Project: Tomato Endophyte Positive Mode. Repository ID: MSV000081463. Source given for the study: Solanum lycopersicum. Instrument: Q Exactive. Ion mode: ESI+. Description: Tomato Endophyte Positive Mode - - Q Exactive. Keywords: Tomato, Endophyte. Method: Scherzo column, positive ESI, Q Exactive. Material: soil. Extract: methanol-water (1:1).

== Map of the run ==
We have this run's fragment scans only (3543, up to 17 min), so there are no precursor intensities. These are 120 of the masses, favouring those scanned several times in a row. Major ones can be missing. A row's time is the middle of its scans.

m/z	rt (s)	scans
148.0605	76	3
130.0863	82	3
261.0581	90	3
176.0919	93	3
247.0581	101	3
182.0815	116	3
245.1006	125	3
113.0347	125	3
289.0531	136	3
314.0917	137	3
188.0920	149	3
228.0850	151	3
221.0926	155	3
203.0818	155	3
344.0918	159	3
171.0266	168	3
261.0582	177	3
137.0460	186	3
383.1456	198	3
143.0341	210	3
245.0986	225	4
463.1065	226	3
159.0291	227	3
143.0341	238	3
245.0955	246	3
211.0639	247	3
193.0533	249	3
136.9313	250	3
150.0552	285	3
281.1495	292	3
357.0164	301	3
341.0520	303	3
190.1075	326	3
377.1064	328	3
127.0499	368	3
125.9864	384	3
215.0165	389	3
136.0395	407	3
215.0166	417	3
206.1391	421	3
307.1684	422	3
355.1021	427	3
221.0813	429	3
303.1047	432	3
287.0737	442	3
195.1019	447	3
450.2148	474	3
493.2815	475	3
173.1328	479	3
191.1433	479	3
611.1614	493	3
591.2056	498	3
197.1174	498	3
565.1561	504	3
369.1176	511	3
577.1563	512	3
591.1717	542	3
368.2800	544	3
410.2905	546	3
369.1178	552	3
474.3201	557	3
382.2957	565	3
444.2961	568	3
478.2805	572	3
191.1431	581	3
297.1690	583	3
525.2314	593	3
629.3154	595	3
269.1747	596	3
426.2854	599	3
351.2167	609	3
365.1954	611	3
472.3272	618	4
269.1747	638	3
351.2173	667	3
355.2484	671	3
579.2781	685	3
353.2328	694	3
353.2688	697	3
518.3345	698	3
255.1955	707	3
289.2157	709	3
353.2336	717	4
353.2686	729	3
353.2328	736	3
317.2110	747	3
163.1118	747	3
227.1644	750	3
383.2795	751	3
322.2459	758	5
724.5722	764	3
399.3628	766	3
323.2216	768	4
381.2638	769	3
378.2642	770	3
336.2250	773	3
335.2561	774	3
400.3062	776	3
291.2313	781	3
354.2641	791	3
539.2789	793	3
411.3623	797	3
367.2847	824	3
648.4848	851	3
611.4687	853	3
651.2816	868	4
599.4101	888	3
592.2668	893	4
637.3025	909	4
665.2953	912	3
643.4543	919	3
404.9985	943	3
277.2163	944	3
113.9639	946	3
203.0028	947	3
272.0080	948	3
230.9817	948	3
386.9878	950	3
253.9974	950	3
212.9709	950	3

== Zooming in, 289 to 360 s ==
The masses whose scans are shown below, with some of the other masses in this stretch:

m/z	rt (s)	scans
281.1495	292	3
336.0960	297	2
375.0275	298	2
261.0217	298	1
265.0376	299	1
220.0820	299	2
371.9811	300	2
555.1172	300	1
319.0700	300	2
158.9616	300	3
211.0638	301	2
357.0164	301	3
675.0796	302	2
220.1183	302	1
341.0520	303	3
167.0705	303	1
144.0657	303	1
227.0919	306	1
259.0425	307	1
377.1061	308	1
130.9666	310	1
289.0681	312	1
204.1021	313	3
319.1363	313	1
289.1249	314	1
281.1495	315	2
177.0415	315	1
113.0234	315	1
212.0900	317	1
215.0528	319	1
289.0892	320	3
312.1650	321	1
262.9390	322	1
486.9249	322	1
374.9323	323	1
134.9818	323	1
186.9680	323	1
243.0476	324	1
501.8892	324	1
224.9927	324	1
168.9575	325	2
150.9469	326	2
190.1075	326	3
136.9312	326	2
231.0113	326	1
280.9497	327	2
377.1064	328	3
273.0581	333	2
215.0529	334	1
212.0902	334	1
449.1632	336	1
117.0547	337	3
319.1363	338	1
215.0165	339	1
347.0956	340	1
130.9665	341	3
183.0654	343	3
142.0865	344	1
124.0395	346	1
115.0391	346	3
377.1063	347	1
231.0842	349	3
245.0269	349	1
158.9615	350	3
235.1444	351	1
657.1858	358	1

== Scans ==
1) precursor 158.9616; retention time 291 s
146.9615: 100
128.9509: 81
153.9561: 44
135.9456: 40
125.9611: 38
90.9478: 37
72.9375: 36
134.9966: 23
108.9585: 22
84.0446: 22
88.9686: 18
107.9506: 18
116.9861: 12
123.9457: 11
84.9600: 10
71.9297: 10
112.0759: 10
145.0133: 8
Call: Reads as salt cluster ion. Confidence 0.80.

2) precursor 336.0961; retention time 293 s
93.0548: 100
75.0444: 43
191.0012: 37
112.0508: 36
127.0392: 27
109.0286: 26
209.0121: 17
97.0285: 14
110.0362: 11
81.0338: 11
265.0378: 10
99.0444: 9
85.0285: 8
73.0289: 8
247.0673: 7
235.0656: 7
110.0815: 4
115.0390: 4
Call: [M+NH4]+ of C9H18O10S; a weak lead is O=S(=O)(O)CC1OC(OCC(O)CO)C(O)C(O)C1O or something close to it. Confidence 0.66. Class: Glycerolipids.
Fragment ions: 73.0289 = C3H5O2+; 75.0444 = C3H7O2+; 81.0338 = C5H5O+; 85.0285 = C4H5O2+; 93.0548 = C3H9O3+; 97.0285 = C5H5O2+; 99.0444 = C5H7O2+; 109.0286 = C6H5O2+; 110.0362 = C6H6O2+•; 115.0390 = C5H7O3+; 127.0392 = C6H7O3+; 191.0012 = C6H7O5S+; 209.0121 = C6H9O6S+; 247.0673 = C6H15O10+ loss of C3H7NS; 265.0378 = C9H13O7S+

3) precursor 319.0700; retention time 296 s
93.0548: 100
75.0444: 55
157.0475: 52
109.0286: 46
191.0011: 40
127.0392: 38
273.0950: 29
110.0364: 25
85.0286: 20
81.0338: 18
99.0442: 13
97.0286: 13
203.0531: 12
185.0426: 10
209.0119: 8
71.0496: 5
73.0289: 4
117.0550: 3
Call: Comes out with scan 2, and the two masses fit one molecule, C9H18O10S, as [M+NH4]+ there and [M+H]+ here. [M+H]+ of C9H18O10S; a weak lead is O=S(=O)(O)CC1OC(OCC(O)CO)C(O)C(O)C1O or something close to it. Confidence 0.53. Class: Glycerolipids.
Fragment ions: 71.0496 = C4H7O+; 75.0444 = C3H7O2+; 81.0338 = C5H5O+; 85.0286 = C4H5O2+; 93.0548 = C3H9O3+; 97.0286 = C5H5O2+; 99.0442 = C5H7O2+; 109.0286 = C6H5O2+; 110.0364 = C6H6O2+•; 127.0392 = C6H7O3+; 191.0011 = C6H7O5S+; 209.0119 = C6H9O6S+

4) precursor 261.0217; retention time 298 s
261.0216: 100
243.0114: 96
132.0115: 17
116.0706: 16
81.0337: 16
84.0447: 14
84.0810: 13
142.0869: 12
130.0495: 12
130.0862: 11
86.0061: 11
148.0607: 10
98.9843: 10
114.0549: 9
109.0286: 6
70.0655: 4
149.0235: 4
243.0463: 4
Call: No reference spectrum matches. No confident formula. Precursor loses H2O to 243.0114. Small ions: 109.0286 C6H5O2+, 81.0337 C5H5O+.

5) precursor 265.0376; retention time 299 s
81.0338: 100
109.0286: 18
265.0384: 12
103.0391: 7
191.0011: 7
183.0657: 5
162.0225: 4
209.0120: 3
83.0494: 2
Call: Tentative composition C9H13O7S+. Confidence 0.66.
Fragment ions: 81.0338 = C5H5O+ loss of C4H8O6S; 103.0391 = C4H7O3+ loss of C5H6O4S; 109.0286 = C6H5O2+ loss of C3H8O5S; 183.0657 = C9H11O4+ loss of H2O3S; 191.0011 = C6H7O5S+ loss of C3H6O2; 265.0384 = C9H13O7S+ (precursor)

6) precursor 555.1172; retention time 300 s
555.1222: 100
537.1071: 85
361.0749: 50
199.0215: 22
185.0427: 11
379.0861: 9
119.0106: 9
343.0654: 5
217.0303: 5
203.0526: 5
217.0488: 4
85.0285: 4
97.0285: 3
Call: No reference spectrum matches. Formula candidates: C18H28NaO18+ 0.55. The first would be C18H28O18 as [M+Na]+. Under C18H28NaO18+: assigned ions: 537.1071 C18H26NaO17+, 361.0749 C12H18NaO11+, 343.0654 C12H16NaO10+, 217.0488 C12H9O4+, 203.0526 C6H12NaO6+, 199.0215 C6H8NaO6+, 185.0427 C6H10NaO5+, 119.0106 C5H4NaO2+, 85.0285 C4H5O2+. Precursor loses H2O to 537.1071, C6H8O6 to 379.0861.

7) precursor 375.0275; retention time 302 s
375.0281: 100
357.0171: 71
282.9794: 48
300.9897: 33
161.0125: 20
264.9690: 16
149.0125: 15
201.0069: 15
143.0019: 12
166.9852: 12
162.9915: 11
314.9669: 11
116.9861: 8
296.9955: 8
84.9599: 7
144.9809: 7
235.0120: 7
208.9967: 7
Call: Reads as metal adduct ion. Confidence 0.81.

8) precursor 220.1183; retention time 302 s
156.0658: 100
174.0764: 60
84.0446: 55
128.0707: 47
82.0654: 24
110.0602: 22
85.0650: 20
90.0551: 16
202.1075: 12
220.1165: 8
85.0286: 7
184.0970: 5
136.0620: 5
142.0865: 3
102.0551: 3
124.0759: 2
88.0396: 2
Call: [M+H]+ of C9H17NO5; probably pantothenic acid, CC(C)(CO)C(O)C(=O)NCCC(=O)O or a near isomer. Confidence 0.71.
Structure candidates for C9H17NO5 [M+H]+, most likely first: 36% pantothenic acid, CC(C)(CO)C(O)C(=O)NCCC(=O)O; 64% something else
Fragment ions: 82.0654 = C5H8N+ loss of C4H10O5; 84.0446 = C4H6NO+ loss of C5H12O4; 85.0286 = C4H5O2+ loss of C5H13NO3; 85.0650 = C5H9O+ loss of C4H9NO4; 90.0551 = C3H8NO2+ loss of C6H10O3; 110.0602 = C6H8NO+; 128.0707 = C6H10NO2+ loss of C3H8O3; 156.0658 = C7H10NO3+; 174.0764 = C7H12NO4+ loss of C2H6O; 184.0970 = C9H14NO3+ loss of 2 H2O; 202.1075 = C9H16NO4+ loss of H2O; 220.1165 = C9H18NO5+ (precursor)

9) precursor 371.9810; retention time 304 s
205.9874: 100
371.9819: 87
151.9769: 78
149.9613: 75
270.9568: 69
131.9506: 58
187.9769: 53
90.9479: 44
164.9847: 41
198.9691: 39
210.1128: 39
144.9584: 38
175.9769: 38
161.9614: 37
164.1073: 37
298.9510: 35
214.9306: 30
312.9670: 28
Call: Reads as inorganic or metal-containing ion. Confidence 0.80.

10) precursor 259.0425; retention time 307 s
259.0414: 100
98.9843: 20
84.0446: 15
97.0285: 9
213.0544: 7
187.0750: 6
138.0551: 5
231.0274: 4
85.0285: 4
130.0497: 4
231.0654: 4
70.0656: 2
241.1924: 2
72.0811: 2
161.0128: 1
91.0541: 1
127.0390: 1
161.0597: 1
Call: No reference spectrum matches. No confident formula. Small ions: 138.0551 C7H8NO2+, 97.0285 C5H5O2+, 91.0541 C7H7+, 85.0285 C4H5O2+, 84.0446 C4H6NO+.

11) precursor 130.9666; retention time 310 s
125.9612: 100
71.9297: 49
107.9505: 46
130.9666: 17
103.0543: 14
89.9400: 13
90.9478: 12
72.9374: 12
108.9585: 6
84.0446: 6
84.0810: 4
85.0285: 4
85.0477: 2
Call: Reads as inorganic or metal-containing ion. Confidence 0.80.

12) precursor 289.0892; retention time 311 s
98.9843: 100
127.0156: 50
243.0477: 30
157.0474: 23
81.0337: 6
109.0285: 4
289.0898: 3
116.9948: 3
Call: C10H18NaO8+; most likely C10H18O8 as [M+Na]+. No structure assigned. This scan alone may not settle the call. Confidence 0.72.
Fragment ions: 81.0337 = C5H5O+; 109.0285 = C6H5O2+; 157.0474 = C5H10NaO4+ loss of C5H8O4; 243.0477 = C8H12NaO7+ loss of C2H6O; 289.0898 = C10H18NaO8+ (precursor)

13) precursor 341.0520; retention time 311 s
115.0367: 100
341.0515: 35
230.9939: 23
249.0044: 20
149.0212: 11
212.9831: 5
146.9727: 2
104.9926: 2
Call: [M+Na]+ of C9H18O10S; probably O=S(=O)(O)CC1OC(OCC(O)CO)C(O)C(O)C1O or a near isomer. Confidence 0.71. Class: Glycerolipids.
Fragment ions: 115.0367 = C3H8NaO3+; 249.0044 = C6H10NaO7S+ loss of C3H8O3; 341.0515 = C9H18NaO10S+ (precursor)

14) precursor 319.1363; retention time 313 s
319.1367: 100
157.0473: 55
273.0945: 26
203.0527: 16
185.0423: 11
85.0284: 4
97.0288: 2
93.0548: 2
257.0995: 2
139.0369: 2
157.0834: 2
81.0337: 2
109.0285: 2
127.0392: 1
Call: C12H24NaO8+; most likely C12H24O8 as [M+Na]+. No structure assigned. Confidence 0.93.
Fragment ions: 85.0284 = C4H5O2+; 93.0548 = C3H9O3+; 97.0288 = C5H5O2+; 157.0473 = C5H10NaO4+ loss of C7H14O4; 185.0423 = C6H10NaO5+ loss of C6H14O3; 203.0527 = C6H12NaO6+ loss of C6H12O2; 273.0945 = C10H18NaO7+ loss of C2H6O; 319.1367 = C12H24NaO8+ (precursor)

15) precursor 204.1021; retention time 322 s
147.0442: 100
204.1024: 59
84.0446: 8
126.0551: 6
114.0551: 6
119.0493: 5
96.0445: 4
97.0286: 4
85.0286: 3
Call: The ion is C12H14NO2+. Confidence 0.99.
Fragment ions: 84.0446 = C4H6NO+ loss of C8H8O; 114.0551 = C5H8NO2+ loss of C7H6; 119.0493 = C8H7O+ loss of C4H7NO; 126.0551 = C6H8NO2+ loss of C6H6; 147.0442 = C9H7O2+ loss of C3H7N; 204.1024 = C12H14NO2+ (precursor)

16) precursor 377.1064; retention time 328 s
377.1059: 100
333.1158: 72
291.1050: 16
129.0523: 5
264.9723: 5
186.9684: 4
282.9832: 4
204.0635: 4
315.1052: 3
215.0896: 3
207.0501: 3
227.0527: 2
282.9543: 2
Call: C13H22NaO11+; most likely C13H22O11 as [M+Na]+. No structure assigned. Confidence 0.94.
Fragment ions: 129.0523 = C4H10NaO3+; 291.1050 = C10H20NaO8+ loss of C3H2O3; 315.1052 = C12H20NaO8+ loss of CH2O3; 333.1158 = C12H22NaO9+ loss of CO2; 377.1059 = C13H22NaO11+ (precursor)

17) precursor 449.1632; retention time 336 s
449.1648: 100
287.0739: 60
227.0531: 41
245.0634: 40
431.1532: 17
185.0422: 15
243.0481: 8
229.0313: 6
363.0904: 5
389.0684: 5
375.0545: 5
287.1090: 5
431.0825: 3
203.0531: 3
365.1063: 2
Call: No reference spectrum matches. Formula candidates: C17H30NaO12+ 0.58; C23H29O7S+ 0.18. The first would be C17H30O12 as [M+Na]+. Under C17H30NaO12+: peaks explained: 431.1532 C17H28NaO11+, 363.0904 C12H20NaO11+, 287.1090 C11H20NaO7+, 287.0739 C10H16NaO8+, 245.0634 C8H14NaO7+, 243.0481 C8H12NaO7+, 229.0313 C7H10NaO7+, 227.0531 C8H12NaO6+, 203.0531 C6H12NaO6+, 185.0422 C6H10NaO5+. Precursor loses H2O to 431.1532.

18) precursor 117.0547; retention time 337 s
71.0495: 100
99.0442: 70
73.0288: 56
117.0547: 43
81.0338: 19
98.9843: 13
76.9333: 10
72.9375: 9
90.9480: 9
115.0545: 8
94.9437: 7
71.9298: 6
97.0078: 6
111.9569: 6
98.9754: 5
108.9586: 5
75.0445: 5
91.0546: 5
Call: C5H9O3+; most likely C5H8O3 as [M+H]+. No structure assigned. Confidence 0.73.
Fragment ions: 71.0495 = C4H7O+ loss of CH2O2; 73.0288 = C3H5O2+ loss of C2H4O; 75.0445 = C3H7O2+ loss of C2H2O; 81.0338 = C5H5O+ loss of 2 H2O; 99.0442 = C5H7O2+ loss of H2O; 117.0547 = C5H9O3+ (precursor)

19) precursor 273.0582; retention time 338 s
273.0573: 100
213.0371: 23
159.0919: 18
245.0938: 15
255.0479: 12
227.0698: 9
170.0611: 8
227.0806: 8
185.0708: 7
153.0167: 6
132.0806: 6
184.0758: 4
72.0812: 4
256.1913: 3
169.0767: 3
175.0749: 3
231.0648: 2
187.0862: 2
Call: C9H14NaO8+; most likely C9H14O8 as [M+Na]+. No structure assigned.

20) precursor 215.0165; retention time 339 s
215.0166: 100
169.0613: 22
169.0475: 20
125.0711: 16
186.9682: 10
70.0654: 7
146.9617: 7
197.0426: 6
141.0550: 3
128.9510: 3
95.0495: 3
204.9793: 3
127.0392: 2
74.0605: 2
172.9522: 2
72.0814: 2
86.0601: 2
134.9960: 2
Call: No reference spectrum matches. No confident formula.

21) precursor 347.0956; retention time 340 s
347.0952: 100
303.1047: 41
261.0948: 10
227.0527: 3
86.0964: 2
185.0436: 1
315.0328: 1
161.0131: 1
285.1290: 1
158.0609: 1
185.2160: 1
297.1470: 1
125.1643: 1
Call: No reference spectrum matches. No confident formula. Precursor loses CO2 to 303.1047, C3H2O3 to 261.0948.

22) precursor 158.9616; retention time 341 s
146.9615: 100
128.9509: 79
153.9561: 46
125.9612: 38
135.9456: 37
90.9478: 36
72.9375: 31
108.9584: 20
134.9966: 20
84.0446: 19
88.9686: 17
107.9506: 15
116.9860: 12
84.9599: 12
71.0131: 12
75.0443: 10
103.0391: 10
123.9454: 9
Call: Reads as salt cluster ion. Confidence 0.80.

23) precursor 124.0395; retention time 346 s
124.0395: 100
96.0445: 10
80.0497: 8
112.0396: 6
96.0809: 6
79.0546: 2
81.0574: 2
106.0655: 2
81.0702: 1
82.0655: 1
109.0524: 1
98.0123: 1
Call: Tentative composition C6H6NO2+. Possibly formed in the source. Confidence 0.75.
Fragment ions: 80.0497 = C5H6N+ loss of CO2; 96.0445 = C5H6NO+ loss of CO; 124.0395 = C6H6NO2+ (precursor)

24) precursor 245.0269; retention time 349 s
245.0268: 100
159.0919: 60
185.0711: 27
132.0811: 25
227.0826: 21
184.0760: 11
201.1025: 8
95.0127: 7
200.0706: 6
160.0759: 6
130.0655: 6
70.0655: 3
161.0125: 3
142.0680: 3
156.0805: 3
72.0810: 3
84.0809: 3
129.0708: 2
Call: Tentative composition C7H10NaO8+. Another ion of the same compound would help confirm this. Much of the strong signal is not assigned to this ion.

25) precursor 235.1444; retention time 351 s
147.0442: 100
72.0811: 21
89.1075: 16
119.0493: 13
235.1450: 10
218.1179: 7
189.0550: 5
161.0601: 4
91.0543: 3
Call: [M+H]+ of C13H18N2O2; probably Coumaroyl putrescin, NCCCCNC(=O)C=Cc1ccc(O)cc1 or a near isomer. Confidence 0.83.
Structure candidates for C13H18N2O2 [M+H]+, most likely first: 45% Coumaroyl putrescin, NCCCCNC(=O)C=Cc1ccc(O)cc1; 55% something else
Fragment ions: 72.0811 = C4H10N+ loss of C9H9NO2; 89.1075 = C4H13N2+ loss of C9H6O2; 119.0493 = C8H7O+ loss of C5H12N2O; 147.0442 = C9H7O2+ loss of C4H12N2; 218.1179 = C13H16NO2+ loss of NH3; 235.1450 = C13H19N2O2+ (precursor)

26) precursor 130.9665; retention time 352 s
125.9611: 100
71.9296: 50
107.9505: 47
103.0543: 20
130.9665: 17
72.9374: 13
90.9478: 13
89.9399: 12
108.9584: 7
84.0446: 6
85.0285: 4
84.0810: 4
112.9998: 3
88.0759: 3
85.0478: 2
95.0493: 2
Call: Reads as inorganic or metal-containing ion. Confidence 0.80.

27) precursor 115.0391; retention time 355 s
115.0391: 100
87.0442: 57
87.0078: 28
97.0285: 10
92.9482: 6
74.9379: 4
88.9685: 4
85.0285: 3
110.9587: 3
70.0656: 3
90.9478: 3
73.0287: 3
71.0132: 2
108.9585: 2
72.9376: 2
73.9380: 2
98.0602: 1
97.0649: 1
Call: C5H7O3+; most likely C5H6O3 as [M+H]+. No structure assigned. Confidence 0.88.
Structure candidates for C5H6O3 [M+H]+, most likely first: 10% 2,3-dihydro-1,4-dioxepin-5-one, O=C1C=COCCO1; 3% 2H-pyran-4,5-diol, OC1=CCOC=C1O; 87% something else
Fragment ions: 73.0287 = C3H5O2+ loss of C2H2O; 85.0285 = C4H5O2+ loss of CH2O; 87.0078 = C3H3O3+ loss of C2H4; 87.0442 = C4H7O2+ loss of CO; 97.0285 = C5H5O2+ loss of H2O; 115.0391 = C5H7O3+ (precursor)

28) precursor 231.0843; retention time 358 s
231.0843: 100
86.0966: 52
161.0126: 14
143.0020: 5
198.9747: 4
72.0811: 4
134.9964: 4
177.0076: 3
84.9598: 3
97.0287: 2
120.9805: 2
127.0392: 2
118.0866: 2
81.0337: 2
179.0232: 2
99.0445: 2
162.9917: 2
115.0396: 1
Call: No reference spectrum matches. No confident formula. Small ions: 72.0811 C4H10N+.

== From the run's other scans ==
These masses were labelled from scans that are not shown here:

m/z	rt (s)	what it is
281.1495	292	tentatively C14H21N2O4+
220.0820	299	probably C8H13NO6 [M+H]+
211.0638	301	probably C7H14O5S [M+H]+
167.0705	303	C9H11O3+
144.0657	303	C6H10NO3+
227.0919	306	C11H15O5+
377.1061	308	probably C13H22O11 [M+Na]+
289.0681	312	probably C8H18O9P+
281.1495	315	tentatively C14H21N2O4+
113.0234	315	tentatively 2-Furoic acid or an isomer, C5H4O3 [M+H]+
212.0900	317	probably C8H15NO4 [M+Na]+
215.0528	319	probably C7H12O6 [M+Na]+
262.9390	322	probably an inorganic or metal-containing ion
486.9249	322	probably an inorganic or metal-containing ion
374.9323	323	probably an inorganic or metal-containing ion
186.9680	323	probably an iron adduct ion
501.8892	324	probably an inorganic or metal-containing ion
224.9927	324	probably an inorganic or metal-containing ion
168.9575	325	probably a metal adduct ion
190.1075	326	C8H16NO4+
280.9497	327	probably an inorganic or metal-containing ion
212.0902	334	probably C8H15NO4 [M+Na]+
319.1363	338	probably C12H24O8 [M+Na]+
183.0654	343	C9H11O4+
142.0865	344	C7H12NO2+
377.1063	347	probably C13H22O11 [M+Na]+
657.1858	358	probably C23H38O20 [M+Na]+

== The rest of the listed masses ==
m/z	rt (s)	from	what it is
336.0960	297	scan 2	tentatively O=S(=O)(O)CC1OC(OCC(O)CO)C(O)C(O)C1O or an isomer, C9H18O10S [M+NH4]+
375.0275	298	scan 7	probably a metal adduct ion
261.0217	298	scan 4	unassigned
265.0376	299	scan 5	tentatively C9H13O7S+
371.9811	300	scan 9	probably an inorganic or metal-containing ion
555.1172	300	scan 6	unassigned
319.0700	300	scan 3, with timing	probably [M+H]+ of the molecule that gives 341.0520 (likely O=S(=O)(O)CC1OC(OCC(O)CO)C(O)C(O)C1O or an isomer)
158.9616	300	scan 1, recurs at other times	probably a salt cluster ion (perhaps background, or a peak's tail)
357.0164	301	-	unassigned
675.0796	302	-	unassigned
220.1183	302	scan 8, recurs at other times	likely pantothenic acid or an isomer, C9H17NO5 [M+H]+ (perhaps background, or a peak's tail)
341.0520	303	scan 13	likely O=S(=O)(O)CC1OC(OCC(O)CO)C(O)C(O)C1O or an isomer, C9H18O10S [M+Na]+
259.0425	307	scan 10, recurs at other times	unassigned (perhaps background, or a peak's tail)
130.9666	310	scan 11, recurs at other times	probably an inorganic or metal-containing ion (perhaps background, or a peak's tail)
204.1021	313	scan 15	C12H14NO2+
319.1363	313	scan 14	probably C12H24O8 [M+Na]+
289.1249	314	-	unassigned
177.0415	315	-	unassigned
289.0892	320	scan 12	probably C10H18O8 [M+Na]+
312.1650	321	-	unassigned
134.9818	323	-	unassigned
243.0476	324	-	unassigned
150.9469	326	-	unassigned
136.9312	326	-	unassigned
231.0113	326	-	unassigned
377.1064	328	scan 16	probably C13H22O11 [M+Na]+
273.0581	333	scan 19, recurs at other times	probably C9H14O8 [M+Na]+ (perhaps background, or a peak's tail)
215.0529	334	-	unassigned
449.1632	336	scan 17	unassigned
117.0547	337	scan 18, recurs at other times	probably C5H8O3 [M+H]+ (perhaps background, or a peak's tail)
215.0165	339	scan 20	unassigned
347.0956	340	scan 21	unassigned
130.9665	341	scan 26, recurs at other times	probably an inorganic or metal-containing ion (perhaps background, or a peak's tail)
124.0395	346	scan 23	tentatively C6H6NO2+
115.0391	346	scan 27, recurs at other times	probably C5H6O3 [M+H]+ (perhaps background, or a peak's tail)
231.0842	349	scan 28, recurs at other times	unassigned (perhaps background, or a peak's tail)
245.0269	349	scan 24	tentatively C7H10NaO8+ (the spectrum may be mixed)
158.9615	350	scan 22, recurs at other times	probably a salt cluster ion (perhaps background, or a peak's tail)
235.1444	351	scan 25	likely Coumaroyl putrescin or an isomer, C13H18N2O2 [M+H]+

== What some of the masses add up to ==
- At 303 s, 2 masses probably come from one molecule, likely O=S(=O)(O)CC1OC(OCC(O)CO)C(O)C(O)C1O or an isomer (C9H18O10S): 341.0520 [M+Na]+ and 319.0700 [M+H]+.